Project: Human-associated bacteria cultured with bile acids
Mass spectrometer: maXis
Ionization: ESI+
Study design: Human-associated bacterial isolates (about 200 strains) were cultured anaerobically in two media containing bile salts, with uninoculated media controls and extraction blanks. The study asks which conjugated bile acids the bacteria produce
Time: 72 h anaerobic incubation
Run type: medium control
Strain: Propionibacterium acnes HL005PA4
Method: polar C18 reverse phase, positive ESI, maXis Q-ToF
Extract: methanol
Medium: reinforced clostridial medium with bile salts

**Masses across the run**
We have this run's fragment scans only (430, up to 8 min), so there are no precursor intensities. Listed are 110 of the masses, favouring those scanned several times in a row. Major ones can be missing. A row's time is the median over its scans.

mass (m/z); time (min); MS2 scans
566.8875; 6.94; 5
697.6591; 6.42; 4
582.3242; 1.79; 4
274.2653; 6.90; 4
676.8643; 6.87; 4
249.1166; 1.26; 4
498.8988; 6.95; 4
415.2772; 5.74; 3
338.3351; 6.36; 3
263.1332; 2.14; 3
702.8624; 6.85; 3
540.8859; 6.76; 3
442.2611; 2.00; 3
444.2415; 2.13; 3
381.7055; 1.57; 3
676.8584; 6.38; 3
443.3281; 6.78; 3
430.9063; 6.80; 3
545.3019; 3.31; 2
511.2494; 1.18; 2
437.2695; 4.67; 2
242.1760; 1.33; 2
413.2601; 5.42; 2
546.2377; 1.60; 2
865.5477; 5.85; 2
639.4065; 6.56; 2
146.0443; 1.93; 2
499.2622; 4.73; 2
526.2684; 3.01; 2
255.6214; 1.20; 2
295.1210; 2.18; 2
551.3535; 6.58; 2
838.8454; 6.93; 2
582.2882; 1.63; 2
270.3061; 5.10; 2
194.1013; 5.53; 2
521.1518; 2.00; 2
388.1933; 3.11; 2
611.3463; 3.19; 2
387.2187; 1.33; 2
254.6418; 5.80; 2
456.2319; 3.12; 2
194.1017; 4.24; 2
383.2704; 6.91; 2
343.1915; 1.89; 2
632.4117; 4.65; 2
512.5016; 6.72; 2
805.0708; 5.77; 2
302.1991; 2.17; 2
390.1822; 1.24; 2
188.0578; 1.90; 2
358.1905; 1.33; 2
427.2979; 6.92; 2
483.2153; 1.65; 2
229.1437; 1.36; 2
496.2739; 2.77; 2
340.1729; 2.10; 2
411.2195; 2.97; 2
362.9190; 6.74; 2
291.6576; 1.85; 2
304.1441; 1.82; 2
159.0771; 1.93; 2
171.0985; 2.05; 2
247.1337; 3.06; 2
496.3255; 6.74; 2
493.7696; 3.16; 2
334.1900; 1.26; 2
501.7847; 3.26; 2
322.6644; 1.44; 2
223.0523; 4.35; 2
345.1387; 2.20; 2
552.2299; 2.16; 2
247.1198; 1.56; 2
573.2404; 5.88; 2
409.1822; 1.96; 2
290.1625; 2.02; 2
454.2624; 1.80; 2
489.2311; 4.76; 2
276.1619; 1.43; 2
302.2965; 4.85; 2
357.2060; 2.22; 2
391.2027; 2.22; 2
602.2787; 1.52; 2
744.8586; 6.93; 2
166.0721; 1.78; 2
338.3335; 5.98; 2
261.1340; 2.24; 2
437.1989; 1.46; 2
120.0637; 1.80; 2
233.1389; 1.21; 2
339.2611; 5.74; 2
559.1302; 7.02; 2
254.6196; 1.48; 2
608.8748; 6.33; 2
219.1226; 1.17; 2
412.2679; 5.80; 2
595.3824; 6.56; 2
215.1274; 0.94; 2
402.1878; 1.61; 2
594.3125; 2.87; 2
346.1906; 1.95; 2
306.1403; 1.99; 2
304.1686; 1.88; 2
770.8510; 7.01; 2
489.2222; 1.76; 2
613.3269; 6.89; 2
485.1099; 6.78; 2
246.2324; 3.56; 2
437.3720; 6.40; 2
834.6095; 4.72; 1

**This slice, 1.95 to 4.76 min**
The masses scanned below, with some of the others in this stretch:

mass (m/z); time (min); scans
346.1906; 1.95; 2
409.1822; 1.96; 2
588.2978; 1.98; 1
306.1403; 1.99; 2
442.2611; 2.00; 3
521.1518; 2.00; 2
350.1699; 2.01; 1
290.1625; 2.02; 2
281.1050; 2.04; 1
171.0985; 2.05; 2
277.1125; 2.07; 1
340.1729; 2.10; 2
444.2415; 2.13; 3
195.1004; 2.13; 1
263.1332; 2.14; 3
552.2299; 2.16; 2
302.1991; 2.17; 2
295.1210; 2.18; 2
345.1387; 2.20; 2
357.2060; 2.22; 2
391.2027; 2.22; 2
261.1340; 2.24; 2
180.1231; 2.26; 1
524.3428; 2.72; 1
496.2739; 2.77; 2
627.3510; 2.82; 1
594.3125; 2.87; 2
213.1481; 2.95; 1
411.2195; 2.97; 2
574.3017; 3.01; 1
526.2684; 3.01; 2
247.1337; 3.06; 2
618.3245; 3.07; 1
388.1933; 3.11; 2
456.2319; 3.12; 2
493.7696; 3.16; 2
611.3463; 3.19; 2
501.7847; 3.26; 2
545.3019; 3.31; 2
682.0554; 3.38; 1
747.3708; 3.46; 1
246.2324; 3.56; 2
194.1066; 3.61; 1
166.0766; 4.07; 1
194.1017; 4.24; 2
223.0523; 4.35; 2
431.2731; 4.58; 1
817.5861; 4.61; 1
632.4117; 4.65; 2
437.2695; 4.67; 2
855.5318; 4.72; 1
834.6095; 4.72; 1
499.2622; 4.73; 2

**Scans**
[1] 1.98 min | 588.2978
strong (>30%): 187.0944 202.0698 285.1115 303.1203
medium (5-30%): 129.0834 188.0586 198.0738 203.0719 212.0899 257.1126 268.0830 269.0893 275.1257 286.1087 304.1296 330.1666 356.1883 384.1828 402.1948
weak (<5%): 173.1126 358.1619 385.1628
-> Tentative composition C24H42N7O10+. This scan alone may not settle the call.

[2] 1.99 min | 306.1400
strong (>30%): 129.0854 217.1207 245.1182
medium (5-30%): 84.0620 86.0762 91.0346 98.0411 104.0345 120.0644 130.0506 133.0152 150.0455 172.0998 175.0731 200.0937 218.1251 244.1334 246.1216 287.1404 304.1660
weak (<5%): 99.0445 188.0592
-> By mass alone: 104.0345 C3H6NO3+.

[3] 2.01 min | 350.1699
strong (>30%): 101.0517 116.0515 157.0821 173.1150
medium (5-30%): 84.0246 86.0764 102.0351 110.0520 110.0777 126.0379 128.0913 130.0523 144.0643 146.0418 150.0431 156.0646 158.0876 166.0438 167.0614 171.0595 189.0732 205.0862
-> Tentative composition C17H24N3O5+. This scan alone may not settle the call.

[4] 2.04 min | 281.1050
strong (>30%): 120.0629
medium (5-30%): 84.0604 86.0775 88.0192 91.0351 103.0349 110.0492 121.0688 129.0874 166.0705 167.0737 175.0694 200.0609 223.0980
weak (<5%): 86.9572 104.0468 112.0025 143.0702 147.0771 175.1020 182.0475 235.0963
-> Reads as magnesium adduct ion (MgC11H19N3O2S+).

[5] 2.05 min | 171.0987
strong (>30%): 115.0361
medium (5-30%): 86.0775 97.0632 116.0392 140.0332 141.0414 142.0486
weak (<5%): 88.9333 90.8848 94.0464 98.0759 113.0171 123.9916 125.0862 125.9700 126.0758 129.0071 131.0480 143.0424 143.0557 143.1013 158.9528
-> Fragment formulas: 115.0361 C3H8NaO3+, 97.0632 C4H10NaO+. Tentative composition C7H16NaO3+.
Structure candidates for C7H16O3 [M+Na]+, most likely first: 3-[(2-methylpropan-2-yl)oxy]propane-1,2-diol, CC(C)(C)OCC(O)CO, p=29%; 2-[(2-methylpropan-2-yl)oxy]propane-1,3-diol, CC(C)(C)OC(CO)CO, p=6%; none of these, p=65%

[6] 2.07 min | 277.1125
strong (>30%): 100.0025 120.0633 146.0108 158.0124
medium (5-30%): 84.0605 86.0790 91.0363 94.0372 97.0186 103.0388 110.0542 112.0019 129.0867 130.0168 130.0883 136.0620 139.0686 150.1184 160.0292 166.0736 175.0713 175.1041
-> By mass alone: 112.0019 C4H2NO3+, 100.0025 C3H2NO3+.

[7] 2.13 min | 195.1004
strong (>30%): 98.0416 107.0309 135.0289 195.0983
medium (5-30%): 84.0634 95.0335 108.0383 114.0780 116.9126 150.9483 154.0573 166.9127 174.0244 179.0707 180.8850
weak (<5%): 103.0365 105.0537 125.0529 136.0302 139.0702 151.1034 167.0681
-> Tentative composition C11H15O3+. This scan alone may not settle the call. Some main peaks are unassigned, so the spectrum may be mixed.

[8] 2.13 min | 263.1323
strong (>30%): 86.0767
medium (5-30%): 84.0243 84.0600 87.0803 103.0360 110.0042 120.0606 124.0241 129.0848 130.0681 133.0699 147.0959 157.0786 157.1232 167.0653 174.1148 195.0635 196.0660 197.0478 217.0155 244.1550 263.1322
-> By mass alone: 157.1232 C9H17O2+.

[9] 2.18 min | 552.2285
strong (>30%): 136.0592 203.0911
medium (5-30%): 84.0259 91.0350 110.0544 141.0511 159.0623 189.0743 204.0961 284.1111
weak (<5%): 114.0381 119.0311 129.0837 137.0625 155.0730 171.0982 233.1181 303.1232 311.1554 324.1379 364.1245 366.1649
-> Tentative composition C24H34N5O10+. This scan alone may not settle the call.

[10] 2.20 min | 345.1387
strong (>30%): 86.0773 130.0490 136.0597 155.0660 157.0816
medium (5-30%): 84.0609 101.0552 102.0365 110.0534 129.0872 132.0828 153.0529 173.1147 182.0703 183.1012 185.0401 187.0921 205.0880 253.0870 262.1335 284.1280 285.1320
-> By mass alone: 130.0490 C5H8NO3+.

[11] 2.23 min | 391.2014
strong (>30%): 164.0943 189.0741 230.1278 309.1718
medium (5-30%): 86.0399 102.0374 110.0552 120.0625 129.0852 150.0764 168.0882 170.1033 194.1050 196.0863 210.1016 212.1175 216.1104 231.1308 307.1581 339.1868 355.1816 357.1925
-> Formula candidates: C16H31N4O5S+, score 0.08. Mass differences fit 2 H2O to 355.1816. By mass alone: 170.1033 C6H12N5O+.

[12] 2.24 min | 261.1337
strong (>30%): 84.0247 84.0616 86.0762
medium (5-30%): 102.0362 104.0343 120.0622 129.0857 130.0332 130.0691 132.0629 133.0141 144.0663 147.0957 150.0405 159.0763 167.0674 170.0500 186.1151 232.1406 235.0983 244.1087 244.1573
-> Unassigned.

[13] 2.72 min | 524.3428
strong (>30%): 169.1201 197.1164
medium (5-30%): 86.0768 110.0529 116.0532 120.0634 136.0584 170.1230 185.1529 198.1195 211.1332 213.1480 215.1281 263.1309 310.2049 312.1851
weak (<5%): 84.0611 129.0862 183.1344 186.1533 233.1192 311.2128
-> Tentatively CC(C)CC(NC(=O)C(N)C(C)C)C(=O)N1CCCC1C(=O)NC(C(=O)N1CCCC1C(=O)O)C(C)C or a related isomer (C26H45N5O6, [M+H]+). Class: Polypeptides. This scan alone may not settle the call.
Structure candidates for C26H45N5O6 [M+H]+, most likely first: CC(C)CC(NC(=O)C(N)C(C)C)C(=O)N1CCCC1C(=O)NC(C(=O)N1CCCC1C(=O)O)C(C)C, p=36%; CCC(C)C(NC(=O)C(N)C(C)C)C(=O)N1CCCC1C(=O)NC(C(=O)N1CCCC1C(=O)O)C(C)C (in silico), p=4%; none of these, p=60%

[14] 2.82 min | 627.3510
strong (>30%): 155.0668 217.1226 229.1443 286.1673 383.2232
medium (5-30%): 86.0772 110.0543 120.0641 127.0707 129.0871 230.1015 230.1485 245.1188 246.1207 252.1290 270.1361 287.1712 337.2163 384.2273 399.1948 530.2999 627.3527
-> Tentatively Isoleucine, L-prolyl-phenylalanyl-prolylglycyl-prolyl-, CCC(C)C(NC(=O)C1CCCN1C(=O)CNC(=O)C1CCCN1C(=O)C(Cc1ccccc1)NC(=O)C1CCCN1)C(=O)O or a related isomer (C32H46N6O7, [M+H]+). Class: Polypeptides. This scan alone may not settle the call.

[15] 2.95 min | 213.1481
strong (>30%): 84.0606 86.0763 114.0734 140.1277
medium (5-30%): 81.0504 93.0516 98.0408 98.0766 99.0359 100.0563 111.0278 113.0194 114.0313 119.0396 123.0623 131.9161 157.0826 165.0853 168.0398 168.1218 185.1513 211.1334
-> Tentative composition C12H21O3+. Some main peaks are unassigned, so the spectrum may be mixed.

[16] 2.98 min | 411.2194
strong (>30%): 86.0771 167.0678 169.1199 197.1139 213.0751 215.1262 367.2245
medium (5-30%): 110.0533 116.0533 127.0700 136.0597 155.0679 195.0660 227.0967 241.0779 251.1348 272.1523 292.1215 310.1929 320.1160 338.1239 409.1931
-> Fragment formulas: 241.0779 C14H10FN2O+, 195.0660 C11H7N4+. Tentative composition C23H28FN4O2+.

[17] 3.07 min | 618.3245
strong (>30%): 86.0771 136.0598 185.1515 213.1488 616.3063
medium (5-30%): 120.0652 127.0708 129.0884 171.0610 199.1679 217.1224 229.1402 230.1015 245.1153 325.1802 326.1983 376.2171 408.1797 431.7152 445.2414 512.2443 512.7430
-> By mass alone: 120.0652 C4H10NO3+.

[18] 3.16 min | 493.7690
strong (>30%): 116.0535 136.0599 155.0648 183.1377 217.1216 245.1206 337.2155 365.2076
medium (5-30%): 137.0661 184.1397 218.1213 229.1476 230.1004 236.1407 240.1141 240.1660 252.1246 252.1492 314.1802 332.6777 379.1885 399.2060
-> No annotation.

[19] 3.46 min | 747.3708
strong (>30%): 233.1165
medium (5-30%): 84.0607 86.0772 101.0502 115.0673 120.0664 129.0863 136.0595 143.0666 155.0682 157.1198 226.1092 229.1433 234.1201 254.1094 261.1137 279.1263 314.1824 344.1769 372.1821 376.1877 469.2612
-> C39H51N6O9+; most likely C39H50N6O9 as [M+H]+. No structure assigned. This scan alone may not settle the call.

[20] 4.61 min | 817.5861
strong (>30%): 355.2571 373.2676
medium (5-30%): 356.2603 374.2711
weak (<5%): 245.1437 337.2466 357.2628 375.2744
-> Tentative composition C48H81O10+. This scan alone may not settle the call. Some main peaks are unassigned, so the spectrum may be mixed.

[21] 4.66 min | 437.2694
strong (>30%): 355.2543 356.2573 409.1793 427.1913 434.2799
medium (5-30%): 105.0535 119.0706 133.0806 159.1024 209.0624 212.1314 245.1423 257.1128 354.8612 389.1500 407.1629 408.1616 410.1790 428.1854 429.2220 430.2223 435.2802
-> By mass alone: 159.1024 C8H15O3+, 119.0706 C5H11O3+.

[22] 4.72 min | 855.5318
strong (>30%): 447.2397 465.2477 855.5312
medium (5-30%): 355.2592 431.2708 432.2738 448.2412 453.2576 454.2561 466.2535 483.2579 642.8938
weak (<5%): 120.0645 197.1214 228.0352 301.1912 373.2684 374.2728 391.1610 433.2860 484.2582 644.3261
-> By mass alone: 120.0645 C4H10NO3+.

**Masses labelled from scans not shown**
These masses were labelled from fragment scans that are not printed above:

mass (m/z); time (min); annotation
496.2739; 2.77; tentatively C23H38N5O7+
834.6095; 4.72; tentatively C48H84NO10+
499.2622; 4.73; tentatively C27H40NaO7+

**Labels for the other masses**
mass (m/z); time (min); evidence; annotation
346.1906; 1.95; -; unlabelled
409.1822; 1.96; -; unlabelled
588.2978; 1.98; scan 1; tentatively C24H42N7O10+
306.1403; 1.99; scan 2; unlabelled
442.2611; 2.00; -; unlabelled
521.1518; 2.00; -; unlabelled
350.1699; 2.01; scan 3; tentatively C17H24N3O5+
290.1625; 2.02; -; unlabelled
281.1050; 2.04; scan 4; probably a magnesium adduct ion
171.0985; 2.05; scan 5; tentatively C7H16NaO3+
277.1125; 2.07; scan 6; unlabelled
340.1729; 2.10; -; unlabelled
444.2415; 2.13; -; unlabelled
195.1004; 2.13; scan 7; tentatively C11H15O3+ (the spectrum may be mixed)
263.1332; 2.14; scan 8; unlabelled
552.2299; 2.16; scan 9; tentatively C24H34N5O10+
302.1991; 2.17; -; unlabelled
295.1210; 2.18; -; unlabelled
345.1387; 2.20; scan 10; unlabelled
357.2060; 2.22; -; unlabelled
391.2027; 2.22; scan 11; unlabelled
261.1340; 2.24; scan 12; unlabelled
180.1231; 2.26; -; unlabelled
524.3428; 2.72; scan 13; tentatively CC(C)CC(NC(=O)C(N)C(C)C)C(=O)N1CCCC1C(=O)NC(C(=O)N1CCCC1C(=O)O)C(C)C or an isomer, C26H45N5O6 [M+H]+
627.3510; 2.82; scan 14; tentatively Isoleucine, L-prolyl-phenylalanyl-prolylglycyl-prolyl- or an isomer, C32H46N6O7 [M+H]+
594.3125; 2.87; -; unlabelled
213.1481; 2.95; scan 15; tentatively C12H21O3+ (the spectrum may be mixed)
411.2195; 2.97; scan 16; tentatively C23H28FN4O2+
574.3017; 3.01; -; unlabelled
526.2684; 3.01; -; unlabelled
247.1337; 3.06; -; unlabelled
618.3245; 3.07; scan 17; unlabelled
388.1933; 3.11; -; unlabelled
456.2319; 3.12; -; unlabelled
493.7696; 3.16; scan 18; unlabelled
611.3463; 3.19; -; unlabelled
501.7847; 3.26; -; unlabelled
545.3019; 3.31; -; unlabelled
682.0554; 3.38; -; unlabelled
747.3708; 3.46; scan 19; probably C39H50N6O9 [M+H]+
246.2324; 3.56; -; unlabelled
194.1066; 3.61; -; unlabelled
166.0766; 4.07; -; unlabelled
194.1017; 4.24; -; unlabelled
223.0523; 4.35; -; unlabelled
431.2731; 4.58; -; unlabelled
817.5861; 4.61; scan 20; tentatively C48H81O10+ (the spectrum may be mixed)
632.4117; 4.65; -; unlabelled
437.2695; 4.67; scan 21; unlabelled
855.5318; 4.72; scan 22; unlabelled